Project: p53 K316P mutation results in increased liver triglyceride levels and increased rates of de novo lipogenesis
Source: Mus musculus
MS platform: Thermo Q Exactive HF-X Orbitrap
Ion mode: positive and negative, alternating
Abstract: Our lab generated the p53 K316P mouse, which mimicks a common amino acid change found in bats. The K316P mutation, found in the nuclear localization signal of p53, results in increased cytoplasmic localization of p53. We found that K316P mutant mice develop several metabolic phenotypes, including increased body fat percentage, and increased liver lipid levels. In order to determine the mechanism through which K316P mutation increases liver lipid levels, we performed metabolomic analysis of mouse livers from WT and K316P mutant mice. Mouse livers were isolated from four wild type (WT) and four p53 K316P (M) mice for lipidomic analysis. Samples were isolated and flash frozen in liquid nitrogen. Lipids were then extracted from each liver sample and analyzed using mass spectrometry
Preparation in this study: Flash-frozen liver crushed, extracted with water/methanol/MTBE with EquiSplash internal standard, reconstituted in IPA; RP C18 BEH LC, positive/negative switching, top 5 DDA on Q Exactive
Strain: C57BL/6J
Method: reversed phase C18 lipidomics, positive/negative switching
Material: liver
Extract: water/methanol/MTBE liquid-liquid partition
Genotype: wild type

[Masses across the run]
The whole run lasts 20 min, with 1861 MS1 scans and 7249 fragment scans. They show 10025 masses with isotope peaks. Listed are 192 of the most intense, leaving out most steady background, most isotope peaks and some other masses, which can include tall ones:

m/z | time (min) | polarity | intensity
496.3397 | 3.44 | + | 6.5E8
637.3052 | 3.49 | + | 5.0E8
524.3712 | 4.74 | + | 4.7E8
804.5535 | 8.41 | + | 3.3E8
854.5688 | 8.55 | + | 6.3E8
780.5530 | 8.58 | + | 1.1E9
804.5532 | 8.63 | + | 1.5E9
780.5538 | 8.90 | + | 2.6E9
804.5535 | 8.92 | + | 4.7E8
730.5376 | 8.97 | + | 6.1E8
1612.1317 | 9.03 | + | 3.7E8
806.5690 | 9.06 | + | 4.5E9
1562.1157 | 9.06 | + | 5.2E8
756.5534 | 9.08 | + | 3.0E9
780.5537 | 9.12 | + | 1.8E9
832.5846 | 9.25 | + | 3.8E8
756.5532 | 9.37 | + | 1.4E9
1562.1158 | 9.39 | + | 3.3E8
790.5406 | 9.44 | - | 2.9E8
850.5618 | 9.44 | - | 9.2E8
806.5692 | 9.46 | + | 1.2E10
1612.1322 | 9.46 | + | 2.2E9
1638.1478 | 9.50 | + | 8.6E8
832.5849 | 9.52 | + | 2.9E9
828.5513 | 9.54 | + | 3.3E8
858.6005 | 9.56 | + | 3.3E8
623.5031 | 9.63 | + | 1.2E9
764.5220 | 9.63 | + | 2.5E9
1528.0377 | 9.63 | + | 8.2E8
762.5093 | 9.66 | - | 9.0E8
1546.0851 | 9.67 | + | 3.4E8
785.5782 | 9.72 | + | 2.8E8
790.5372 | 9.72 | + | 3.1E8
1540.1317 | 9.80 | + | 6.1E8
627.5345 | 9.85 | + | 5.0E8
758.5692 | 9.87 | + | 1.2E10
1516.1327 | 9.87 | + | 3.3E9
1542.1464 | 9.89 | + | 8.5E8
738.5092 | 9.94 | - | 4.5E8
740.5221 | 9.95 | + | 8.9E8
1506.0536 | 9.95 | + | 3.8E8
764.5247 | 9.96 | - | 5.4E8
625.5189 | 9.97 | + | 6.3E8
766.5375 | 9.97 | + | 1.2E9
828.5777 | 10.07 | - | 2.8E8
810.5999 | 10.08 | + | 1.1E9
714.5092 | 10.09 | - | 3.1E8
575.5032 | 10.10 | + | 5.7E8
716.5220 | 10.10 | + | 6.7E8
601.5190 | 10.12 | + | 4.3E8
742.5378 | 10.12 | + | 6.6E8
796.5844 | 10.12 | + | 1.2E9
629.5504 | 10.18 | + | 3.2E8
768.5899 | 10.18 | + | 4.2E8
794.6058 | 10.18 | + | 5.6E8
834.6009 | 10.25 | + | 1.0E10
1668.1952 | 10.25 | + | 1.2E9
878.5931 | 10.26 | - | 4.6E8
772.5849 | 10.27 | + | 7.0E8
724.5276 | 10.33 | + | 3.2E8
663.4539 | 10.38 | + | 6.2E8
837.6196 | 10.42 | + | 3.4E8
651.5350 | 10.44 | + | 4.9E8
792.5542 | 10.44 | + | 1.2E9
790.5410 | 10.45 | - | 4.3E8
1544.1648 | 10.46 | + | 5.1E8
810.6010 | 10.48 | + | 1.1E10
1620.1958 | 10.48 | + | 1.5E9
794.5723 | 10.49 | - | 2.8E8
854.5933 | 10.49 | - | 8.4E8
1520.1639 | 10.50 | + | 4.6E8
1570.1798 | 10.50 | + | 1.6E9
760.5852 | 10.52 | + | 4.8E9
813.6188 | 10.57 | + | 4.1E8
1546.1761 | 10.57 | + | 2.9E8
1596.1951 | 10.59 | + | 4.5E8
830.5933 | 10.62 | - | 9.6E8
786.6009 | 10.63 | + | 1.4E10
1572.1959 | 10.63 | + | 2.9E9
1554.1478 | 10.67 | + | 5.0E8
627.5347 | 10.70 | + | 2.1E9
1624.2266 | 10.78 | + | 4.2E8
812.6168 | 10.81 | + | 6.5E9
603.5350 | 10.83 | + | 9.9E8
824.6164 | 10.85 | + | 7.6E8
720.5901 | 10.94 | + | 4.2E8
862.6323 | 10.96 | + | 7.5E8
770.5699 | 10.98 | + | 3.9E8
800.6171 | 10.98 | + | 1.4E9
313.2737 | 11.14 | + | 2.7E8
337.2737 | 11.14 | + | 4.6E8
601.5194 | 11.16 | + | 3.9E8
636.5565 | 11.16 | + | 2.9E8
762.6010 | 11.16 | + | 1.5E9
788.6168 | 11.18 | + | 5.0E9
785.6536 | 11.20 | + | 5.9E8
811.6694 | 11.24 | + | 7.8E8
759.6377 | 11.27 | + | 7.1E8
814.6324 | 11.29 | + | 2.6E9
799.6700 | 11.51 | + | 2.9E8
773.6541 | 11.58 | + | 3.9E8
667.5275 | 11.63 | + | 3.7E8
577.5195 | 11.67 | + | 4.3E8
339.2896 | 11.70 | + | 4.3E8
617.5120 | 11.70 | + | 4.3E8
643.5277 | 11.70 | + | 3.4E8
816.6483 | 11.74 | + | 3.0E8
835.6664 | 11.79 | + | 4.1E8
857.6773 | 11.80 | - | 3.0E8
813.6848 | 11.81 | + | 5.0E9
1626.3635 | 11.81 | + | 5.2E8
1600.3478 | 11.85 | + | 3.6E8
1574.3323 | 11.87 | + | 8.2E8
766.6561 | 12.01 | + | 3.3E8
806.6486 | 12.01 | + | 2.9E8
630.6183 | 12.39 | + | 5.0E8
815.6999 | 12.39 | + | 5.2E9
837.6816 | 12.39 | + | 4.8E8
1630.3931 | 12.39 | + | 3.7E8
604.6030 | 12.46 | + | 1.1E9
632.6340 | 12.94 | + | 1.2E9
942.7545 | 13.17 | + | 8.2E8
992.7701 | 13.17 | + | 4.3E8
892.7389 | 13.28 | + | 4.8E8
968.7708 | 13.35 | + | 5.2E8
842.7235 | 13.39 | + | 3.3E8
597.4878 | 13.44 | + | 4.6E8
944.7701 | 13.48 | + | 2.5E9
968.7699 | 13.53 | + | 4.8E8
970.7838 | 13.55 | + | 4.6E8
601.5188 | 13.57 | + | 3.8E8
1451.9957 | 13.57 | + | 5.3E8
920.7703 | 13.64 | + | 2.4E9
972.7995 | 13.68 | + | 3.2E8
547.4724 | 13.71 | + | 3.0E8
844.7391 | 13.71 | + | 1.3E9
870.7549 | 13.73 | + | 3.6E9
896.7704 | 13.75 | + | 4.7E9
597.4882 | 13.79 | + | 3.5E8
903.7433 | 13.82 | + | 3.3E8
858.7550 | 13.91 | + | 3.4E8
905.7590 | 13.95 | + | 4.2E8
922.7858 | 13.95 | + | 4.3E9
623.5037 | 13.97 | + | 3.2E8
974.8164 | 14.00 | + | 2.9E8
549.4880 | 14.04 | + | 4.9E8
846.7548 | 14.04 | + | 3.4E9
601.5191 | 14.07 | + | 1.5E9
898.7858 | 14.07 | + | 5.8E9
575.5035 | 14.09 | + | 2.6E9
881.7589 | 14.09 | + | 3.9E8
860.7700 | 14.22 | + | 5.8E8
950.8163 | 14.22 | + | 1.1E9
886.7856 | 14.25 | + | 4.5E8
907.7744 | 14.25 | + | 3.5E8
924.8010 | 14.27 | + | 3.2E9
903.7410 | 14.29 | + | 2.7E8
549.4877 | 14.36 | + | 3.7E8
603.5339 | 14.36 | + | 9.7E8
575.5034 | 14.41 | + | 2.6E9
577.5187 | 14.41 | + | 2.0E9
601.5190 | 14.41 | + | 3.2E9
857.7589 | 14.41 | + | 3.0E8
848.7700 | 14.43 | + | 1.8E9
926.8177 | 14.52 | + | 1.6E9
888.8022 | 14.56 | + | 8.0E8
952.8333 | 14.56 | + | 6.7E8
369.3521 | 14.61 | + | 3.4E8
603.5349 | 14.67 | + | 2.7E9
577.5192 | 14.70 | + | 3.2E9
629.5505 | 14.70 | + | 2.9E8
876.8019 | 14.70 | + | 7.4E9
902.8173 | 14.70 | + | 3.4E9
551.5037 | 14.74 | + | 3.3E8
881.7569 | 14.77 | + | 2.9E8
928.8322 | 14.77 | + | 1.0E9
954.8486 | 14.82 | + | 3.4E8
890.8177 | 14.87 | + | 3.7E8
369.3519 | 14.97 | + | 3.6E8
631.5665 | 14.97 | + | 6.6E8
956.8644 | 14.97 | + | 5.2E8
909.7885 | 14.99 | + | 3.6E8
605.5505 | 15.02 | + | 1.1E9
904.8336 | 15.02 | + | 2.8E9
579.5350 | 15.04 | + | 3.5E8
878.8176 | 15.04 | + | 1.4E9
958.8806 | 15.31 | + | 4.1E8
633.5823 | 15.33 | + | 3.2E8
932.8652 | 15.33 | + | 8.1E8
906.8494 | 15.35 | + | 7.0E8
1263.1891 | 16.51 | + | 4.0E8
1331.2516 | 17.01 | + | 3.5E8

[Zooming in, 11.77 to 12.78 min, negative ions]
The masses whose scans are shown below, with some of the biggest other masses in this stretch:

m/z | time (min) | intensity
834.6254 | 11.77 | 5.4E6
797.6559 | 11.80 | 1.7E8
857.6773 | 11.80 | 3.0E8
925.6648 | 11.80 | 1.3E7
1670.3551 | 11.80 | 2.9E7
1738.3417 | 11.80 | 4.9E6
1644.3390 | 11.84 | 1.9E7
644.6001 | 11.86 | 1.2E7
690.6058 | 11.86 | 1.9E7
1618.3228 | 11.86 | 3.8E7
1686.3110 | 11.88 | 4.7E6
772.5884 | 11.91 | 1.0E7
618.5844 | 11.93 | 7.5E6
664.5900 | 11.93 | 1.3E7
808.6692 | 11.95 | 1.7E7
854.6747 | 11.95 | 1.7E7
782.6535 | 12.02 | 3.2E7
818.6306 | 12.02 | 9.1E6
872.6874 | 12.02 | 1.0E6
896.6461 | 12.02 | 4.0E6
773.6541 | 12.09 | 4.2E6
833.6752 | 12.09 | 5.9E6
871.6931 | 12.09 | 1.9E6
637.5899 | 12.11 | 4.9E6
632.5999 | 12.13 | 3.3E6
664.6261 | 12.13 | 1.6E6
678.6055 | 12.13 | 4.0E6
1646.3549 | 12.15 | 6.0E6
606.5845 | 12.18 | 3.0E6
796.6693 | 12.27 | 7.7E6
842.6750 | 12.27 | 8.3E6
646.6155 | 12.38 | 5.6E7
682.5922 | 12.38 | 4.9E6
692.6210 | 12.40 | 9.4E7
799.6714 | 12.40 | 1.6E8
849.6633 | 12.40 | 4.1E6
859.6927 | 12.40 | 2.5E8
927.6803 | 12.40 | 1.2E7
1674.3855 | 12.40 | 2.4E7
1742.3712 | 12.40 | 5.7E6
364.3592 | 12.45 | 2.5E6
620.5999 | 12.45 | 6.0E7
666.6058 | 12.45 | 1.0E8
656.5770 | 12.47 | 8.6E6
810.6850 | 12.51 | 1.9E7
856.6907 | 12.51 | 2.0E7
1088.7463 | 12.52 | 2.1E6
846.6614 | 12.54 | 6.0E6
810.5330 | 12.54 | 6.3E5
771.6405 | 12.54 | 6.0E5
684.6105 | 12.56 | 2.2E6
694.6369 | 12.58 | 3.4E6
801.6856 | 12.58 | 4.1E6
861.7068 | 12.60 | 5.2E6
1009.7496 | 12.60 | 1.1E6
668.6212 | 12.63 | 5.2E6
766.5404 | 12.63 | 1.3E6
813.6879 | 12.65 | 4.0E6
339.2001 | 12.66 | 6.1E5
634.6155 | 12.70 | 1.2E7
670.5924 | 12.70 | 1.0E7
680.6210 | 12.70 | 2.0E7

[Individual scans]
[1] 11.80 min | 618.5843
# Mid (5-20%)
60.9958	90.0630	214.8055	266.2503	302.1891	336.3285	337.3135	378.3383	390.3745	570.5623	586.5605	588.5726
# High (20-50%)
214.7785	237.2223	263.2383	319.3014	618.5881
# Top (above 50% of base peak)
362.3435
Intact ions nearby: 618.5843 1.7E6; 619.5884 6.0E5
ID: Ion formula C40H76NO3-; adduct and structure open. Likely class: Sphingolipids.
Annotated peaks:
  m/z 237.2223 C16H29O-
  m/z 263.2383 C18H31O-
  m/z 266.2503 C17H32NO-
  m/z 319.3014 C22H39O-
  m/z 336.3285 C22H42NO-
  m/z 337.3135 C22H41O2-
  m/z 362.3435 C24H44NO-
  m/z 378.3383 C24H44NO2-
  m/z 390.3745 C26H48NO-
  m/z 570.5623 C39H72NO- (loss of CH4O2)
  m/z 586.5605 C39H72NO2- (loss of CH4O)
  m/z 588.5726 C39H74NO2- (loss of CH2O)
  m/z 618.5881 precursor

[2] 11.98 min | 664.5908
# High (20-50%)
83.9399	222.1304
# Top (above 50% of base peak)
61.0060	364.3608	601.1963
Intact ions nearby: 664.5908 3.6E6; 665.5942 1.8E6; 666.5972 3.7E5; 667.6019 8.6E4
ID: Tentative composition C41H78NO5-. Another ion of the same compound would help confirm this. Some main peaks are unassigned, so the spectrum may be mixed.

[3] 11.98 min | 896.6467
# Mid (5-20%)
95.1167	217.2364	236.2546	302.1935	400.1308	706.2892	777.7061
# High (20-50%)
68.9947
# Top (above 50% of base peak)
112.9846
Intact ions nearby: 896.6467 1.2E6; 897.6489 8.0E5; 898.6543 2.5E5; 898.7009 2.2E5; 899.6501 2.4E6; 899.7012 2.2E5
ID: Tentative composition C48H89F3NO10-. Another ion of the same compound would help confirm this.

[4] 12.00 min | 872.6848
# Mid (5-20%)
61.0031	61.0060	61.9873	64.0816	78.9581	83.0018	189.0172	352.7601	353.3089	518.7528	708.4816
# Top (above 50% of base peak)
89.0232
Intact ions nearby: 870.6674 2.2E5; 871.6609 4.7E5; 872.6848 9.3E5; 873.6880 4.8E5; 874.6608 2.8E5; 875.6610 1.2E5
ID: Tentative composition C49H94NO11-. This scan alone may not settle the call.

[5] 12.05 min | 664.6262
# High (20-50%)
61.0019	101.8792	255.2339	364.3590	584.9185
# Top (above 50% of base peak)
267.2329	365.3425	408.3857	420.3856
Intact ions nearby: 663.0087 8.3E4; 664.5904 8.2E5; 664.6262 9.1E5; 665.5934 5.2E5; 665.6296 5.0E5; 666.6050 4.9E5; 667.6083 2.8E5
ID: Ion formula C42H82NO4-; adduct and structure open. Likely class: Sphingolipids.
Annotated peaks:
  m/z 255.2339 C16H31O2-
  m/z 267.2329 C17H31O2-
  m/z 364.3590 C24H46NO-
  m/z 365.3425 C24H45O2-
  m/z 408.3857 C26H50NO2-
  m/z 420.3856 C27H50NO2-

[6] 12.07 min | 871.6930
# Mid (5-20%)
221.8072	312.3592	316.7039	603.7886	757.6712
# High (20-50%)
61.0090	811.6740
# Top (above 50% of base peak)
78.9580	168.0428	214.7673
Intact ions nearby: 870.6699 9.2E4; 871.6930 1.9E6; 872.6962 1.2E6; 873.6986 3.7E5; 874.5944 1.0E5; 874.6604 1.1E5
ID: Level 3: SM 43:2;O2 | C48H95N2O6P | [M+HCOO]-. Only the total of carbons and double bonds is known.
Annotated peaks:
  m/z 168.0428 C4H11NO4P-
  m/z 811.6740 C47H92N2O6P- (loss of C2H4O2)

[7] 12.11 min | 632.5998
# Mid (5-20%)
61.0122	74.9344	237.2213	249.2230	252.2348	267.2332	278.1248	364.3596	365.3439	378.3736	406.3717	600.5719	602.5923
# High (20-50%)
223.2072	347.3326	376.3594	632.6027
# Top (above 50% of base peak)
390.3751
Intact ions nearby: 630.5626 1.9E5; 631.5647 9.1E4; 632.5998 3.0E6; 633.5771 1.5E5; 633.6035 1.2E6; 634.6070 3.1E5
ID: [M-H]- of Cer 41:2;O2, C41H79NO3.
Annotated peaks:
  m/z 223.2072 C15H27O-
  m/z 249.2230 C17H29O-
  m/z 252.2348 C16H30NO-
  m/z 267.2332 C17H31O2-
  m/z 347.3326 C24H43O-
  m/z 364.3596 C24H46NO-
  m/z 365.3439 C24H45O2-
  m/z 376.3594 C25H46NO-
  m/z 390.3751 C26H48NO-
  m/z 406.3717 C26H48NO2-
  m/z 600.5719 C40H74NO2- (loss of CH4O)
  m/z 602.5923 C40H76NO2- (loss of CH2O)
  m/z 632.6027 precursor

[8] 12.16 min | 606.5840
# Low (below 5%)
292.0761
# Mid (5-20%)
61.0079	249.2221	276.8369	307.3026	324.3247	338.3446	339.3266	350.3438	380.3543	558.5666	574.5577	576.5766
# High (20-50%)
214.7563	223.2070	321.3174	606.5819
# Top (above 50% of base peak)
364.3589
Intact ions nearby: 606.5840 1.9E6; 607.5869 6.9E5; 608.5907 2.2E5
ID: Likely formula C39H77NO3 ([M-H]-, ion C39H76NO3-). Likely class: Sphingolipids.
Annotated peaks:
  m/z 223.2070 C15H27O-
  m/z 249.2221 C17H29O-
  m/z 307.3026 C21H39O-
  m/z 321.3174 C22H41O-
  m/z 338.3446 C22H44NO-
  m/z 339.3266 C22H43O2-
  m/z 350.3438 C23H44NO-
  m/z 364.3589 C24H46NO-
  m/z 380.3543 C24H46NO2-
  m/z 574.5577 C38H72NO2- (loss of CH4O)
  m/z 576.5766 C38H74NO2- (loss of CH2O)
  m/z 606.5819 precursor

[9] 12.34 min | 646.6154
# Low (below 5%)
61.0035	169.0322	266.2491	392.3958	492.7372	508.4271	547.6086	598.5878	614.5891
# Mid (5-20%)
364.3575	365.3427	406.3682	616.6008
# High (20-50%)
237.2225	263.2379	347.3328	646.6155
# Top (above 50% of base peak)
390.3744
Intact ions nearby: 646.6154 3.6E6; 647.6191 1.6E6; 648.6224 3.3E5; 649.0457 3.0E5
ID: Likely formula C42H81NO3 ([M-H]-, ion C42H80NO3-). Likely class: Sphingolipids.
Annotated peaks:
  m/z 237.2225 C16H29O-
  m/z 263.2379 C18H31O-
  m/z 266.2491 C17H32NO-
  m/z 347.3328 C24H43O-
  m/z 365.3427 C24H45O2-
  m/z 390.3744 C26H48NO-
  m/z 646.6155 precursor

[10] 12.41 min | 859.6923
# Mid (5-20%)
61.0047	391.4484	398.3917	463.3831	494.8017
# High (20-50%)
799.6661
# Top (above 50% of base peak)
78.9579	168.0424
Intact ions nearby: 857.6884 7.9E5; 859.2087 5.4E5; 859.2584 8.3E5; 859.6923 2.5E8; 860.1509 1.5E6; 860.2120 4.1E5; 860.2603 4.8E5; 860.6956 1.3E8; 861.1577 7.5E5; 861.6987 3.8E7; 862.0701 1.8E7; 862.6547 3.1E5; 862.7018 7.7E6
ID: Tentative composition C48H96N2O8P-. Another ion of the same compound would help confirm this.

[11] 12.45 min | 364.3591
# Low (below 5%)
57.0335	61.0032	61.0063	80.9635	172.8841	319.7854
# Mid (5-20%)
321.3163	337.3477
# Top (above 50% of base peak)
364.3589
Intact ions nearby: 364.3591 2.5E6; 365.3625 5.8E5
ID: Ion formula C24H46NO-; adduct and structure open. Possibly formed in the source.
Annotated peaks:
  m/z 321.3163 C22H41O- (loss of C2H5N)
  m/z 337.3477 C23H45O- (loss of HCN)
  m/z 364.3589 precursor

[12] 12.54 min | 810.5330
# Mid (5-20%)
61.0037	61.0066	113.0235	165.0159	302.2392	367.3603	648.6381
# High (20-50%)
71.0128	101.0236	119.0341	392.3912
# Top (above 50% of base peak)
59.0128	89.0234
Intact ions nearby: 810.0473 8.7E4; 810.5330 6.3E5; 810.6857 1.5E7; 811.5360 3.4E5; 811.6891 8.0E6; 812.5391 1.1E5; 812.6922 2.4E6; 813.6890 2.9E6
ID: Tentative composition C44H77NO10P-. This scan alone may not settle the call. The spectrum may be mixed.

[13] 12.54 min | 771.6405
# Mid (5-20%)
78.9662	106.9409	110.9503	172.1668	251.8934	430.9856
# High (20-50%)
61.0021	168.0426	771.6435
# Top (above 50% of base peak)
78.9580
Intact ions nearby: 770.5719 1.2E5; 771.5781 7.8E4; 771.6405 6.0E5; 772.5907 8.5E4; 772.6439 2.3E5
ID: Tentative composition C44H88N2O6P-. This scan alone may not settle the call.

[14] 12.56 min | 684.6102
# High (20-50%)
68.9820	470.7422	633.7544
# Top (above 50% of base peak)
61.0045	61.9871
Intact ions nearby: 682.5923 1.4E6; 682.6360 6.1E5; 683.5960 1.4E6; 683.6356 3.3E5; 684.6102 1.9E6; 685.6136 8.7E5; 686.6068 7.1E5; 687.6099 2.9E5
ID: Reads as inorganic or metal-containing ion.

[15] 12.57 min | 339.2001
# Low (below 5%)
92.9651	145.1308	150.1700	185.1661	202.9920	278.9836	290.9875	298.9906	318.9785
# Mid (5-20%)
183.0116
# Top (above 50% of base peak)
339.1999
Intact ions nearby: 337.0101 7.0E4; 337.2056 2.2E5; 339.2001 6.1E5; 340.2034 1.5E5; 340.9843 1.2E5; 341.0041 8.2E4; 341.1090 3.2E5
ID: Likely formula C19H32O3S ([M-H]-, ion C19H31O3S-).

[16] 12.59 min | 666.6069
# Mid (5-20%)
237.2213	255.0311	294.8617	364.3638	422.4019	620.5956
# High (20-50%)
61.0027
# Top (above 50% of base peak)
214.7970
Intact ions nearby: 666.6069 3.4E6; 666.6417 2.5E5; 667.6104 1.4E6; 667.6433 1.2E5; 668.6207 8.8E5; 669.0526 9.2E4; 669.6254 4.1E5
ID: Tentative composition C41H80NO5-. This scan alone may not settle the call. Some main peaks are unassigned, so the spectrum may be mixed.

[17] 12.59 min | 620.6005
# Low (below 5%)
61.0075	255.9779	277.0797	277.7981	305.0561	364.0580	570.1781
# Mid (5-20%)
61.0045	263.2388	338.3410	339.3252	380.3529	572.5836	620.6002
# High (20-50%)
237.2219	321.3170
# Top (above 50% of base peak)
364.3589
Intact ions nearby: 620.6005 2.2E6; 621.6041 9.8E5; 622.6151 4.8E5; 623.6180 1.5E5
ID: Appears at about the same time as scan 16, and the two masses fit one molecule, C40H79NO3, as [M+HCOO]- there and [M-H]- here. Tentatively the lipid Cer 40:1;O2 (C40H79NO3, [M-H]-). Another ion of the same compound would help confirm this.
Annotated peaks:
  m/z 263.2388 C18H31O-
  m/z 321.3170 C22H41O-
  m/z 364.3589 C24H46NO-
  m/z 620.6002 precursor

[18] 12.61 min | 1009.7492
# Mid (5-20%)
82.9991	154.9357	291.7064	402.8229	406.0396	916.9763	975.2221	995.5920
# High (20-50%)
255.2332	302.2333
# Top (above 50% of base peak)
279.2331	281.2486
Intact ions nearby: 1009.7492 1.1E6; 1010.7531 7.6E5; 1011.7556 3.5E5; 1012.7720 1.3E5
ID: Likely formula C58H107O11P ([M-H]-, ion C58H106O11P-). Likely class: Glycerophospholipids.
Annotated peaks:
  m/z 255.2332 C16H31O2-
  m/z 279.2331 C18H31O2-
  m/z 281.2486 C18H33O2-

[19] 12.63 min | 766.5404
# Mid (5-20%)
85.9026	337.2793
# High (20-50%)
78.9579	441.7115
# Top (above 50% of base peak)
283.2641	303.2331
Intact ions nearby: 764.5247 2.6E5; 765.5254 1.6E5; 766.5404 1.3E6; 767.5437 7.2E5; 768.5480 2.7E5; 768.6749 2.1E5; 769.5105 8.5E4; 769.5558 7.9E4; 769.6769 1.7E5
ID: [M-H]- of PE 38:4, C43H78NO8P.
Annotated peaks:
  m/z 283.2641 C18H35O2-
  m/z 303.2331 C20H31O2-
  m/z 337.2793 C24H35N-•

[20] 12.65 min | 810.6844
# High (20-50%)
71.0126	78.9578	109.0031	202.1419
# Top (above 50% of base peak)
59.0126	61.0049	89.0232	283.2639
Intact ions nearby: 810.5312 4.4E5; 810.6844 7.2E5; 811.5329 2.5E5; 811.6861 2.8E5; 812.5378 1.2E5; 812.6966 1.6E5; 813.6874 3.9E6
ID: Tentative composition C48H92NO8-. This scan alone may not settle the call.

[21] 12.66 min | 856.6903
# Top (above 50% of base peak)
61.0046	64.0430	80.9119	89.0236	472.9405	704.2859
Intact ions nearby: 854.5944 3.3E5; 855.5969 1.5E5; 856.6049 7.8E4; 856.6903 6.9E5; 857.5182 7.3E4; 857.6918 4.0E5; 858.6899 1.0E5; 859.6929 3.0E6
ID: Comes out with scan 20, and together they fit one molecule, C48H93NO8, as [M-H]- there and [M+HCOO]- here. That would make the ion C49H94NO10-.

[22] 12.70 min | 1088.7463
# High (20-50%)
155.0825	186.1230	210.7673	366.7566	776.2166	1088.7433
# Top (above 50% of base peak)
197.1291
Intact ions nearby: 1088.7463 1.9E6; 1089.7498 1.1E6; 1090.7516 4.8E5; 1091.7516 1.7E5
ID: Tentative composition C55H98N11O11-.
Annotated peaks:
  m/z 155.0825 C7H11N2O2-
  m/z 197.1291 C8H15N5O-•
  m/z 1088.7433 precursor

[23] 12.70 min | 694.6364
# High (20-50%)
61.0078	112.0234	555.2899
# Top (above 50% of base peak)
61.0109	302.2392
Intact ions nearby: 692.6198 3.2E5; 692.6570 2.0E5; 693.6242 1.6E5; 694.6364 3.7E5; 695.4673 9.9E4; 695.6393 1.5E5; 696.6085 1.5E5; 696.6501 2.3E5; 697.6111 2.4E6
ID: Tentative composition C43H84NO5-. This scan alone may not settle the call. Some main peaks are unassigned, so the spectrum may be mixed.

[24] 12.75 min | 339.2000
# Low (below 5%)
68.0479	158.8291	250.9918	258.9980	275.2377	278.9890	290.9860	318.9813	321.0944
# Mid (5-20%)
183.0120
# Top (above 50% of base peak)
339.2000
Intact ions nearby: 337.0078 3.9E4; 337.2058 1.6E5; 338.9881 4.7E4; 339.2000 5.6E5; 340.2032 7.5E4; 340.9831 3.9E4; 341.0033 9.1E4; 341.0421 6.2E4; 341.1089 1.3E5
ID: Likely formula C19H32O3S ([M-H]-, ion C19H31O3S-).

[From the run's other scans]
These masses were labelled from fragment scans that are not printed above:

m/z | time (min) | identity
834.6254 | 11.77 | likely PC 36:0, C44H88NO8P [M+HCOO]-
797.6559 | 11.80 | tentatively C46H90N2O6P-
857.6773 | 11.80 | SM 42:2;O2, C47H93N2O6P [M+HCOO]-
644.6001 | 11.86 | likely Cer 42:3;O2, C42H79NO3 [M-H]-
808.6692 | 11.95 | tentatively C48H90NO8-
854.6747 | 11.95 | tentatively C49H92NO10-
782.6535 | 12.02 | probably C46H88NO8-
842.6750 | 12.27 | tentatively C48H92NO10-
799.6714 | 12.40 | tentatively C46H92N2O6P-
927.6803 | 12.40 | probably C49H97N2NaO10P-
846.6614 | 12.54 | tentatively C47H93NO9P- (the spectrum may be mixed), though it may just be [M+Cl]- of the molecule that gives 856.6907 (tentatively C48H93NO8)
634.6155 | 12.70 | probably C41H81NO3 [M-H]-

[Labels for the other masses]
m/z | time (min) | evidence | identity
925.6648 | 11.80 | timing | probably [M+HCOO+HCOONa]- of the molecule that gives 857.6773 (SM 42:2;O2)
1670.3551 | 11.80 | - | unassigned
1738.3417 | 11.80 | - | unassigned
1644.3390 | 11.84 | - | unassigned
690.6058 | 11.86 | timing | probably [M+HCOO]- of the molecule that gives 644.6001 (likely Cer 42:3;O2)
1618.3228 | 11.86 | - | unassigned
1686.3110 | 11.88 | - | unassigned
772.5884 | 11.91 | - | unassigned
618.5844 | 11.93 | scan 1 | C40H76NO3-
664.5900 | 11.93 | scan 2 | tentatively C41H78NO5- (the spectrum may be mixed)
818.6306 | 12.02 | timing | probably [M+Cl]- of the molecule that gives 782.6535 (C46H89NO8)
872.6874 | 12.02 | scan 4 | tentatively C49H94NO11-
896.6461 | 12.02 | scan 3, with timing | probably [M+CF3COO]- of the molecule that gives 782.6535 (C46H89NO8)
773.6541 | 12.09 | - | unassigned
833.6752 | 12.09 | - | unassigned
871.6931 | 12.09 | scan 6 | SM 43:2;O2, C48H95N2O6P [M+HCOO]-
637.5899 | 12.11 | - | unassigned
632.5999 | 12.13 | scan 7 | Cer 41:2;O2, C41H79NO3 [M-H]-
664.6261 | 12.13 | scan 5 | C42H82NO4-
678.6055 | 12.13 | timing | probably [M+HCOO]- of the molecule that gives 632.5999 (Cer 41:2;O2)
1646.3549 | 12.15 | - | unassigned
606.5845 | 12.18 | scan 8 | probably C39H77NO3 [M-H]-
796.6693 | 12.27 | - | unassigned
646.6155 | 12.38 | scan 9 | probably C42H81NO3 [M-H]-
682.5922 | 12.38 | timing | probably [M+Cl]- of the molecule that gives 646.6155 (C42H81NO3)
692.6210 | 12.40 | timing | probably [M+HCOO]- of the molecule that gives 646.6155 (C42H81NO3)
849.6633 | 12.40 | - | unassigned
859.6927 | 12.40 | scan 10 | tentatively C48H96N2O8P-
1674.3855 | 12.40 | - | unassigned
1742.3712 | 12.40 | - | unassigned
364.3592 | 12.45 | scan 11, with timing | C24H46NO-, probably an in-source fragment of the molecule that gives 620.5999 (tentatively Cer 40:1;O2)
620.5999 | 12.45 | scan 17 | tentatively Cer 40:1;O2, C40H79NO3 [M-H]-
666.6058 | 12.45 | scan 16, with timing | probably [M+HCOO]- of the molecule that gives 620.5999 (tentatively Cer 40:1;O2)
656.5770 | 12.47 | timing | probably [M+Cl]- of the molecule that gives 620.5999 (tentatively Cer 40:1;O2)
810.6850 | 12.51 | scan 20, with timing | probably [M-H]- of the molecule that gives 856.6907 (tentatively C48H93NO8)
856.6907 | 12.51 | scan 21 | tentatively C49H94NO10- (the spectrum may be mixed), which with 810.6850 fits [M+HCOO]- of C48H93NO8
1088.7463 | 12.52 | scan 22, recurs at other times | tentatively C55H98N11O11- (perhaps background, or a peak's tail)
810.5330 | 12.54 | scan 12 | tentatively C44H77NO10P- (the spectrum may be mixed)
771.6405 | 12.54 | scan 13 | tentatively C44H88N2O6P-
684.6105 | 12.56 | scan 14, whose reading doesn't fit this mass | unassigned
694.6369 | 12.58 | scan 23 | tentatively C43H84NO5- (the spectrum may be mixed)
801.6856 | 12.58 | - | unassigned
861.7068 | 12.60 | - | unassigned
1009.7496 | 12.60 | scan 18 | probably C58H107O11P [M-H]-
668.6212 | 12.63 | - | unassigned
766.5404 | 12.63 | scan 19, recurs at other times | PE 38:4, C43H78NO8P [M-H]- (perhaps background, or a peak's tail)
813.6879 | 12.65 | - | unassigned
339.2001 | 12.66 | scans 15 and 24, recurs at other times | probably C19H32O3S [M-H]- (perhaps background, or a peak's tail)
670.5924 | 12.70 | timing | probably [M+Cl]- of the molecule that gives 634.6155 (C41H81NO3)
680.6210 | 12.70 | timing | probably [M+HCOO]- of the molecule that gives 634.6155 (C41H81NO3)

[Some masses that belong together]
- At 11.80 min, 2 masses probably come from one molecule, SM 42:2;O2 (C47H93N2O6P): 857.6773 [M+HCOO]- and 925.6648 [M+HCOO+HCOONa]-.
- At 11.86 min, 2 masses probably come from one molecule, likely Cer 42:3;O2 (C42H79NO3): 644.6001 [M-H]- and 690.6058 [M+HCOO]-.
- At 12.02 min, 3 masses probably come from one molecule, C46H89NO8: 782.6535 [M-H]-, 818.6306 [M+Cl]- and 896.6461 [M+CF3COO]-.
- At 12.13 min, 2 masses probably come from one molecule, Cer 41:2;O2 (C41H79NO3): 632.5999 [M-H]- and 678.6055 [M+HCOO]-.
- At 12.38 min, 3 masses probably come from one molecule, C42H81NO3: 646.6155 [M-H]-, 692.6210 [M+HCOO]- and 682.5922 [M+Cl]-.
- At 12.45 min, 4 masses probably come from one molecule, tentatively Cer 40:1;O2 (C40H79NO3): 620.5999 [M-H]-, 666.6058 [M+HCOO]-, 656.5770 [M+Cl]- and 364.3592 fragment.
- At 12.51 min, 2 masses probably come from one molecule, C48H93NO8: 856.6907 [M+HCOO]- and 810.6850 [M-H]-.
- At 12.70 min, 3 masses probably come from one molecule, C41H81NO3: 634.6155 [M-H]-, 680.6210 [M+HCOO]- and 670.5924 [M+Cl]-.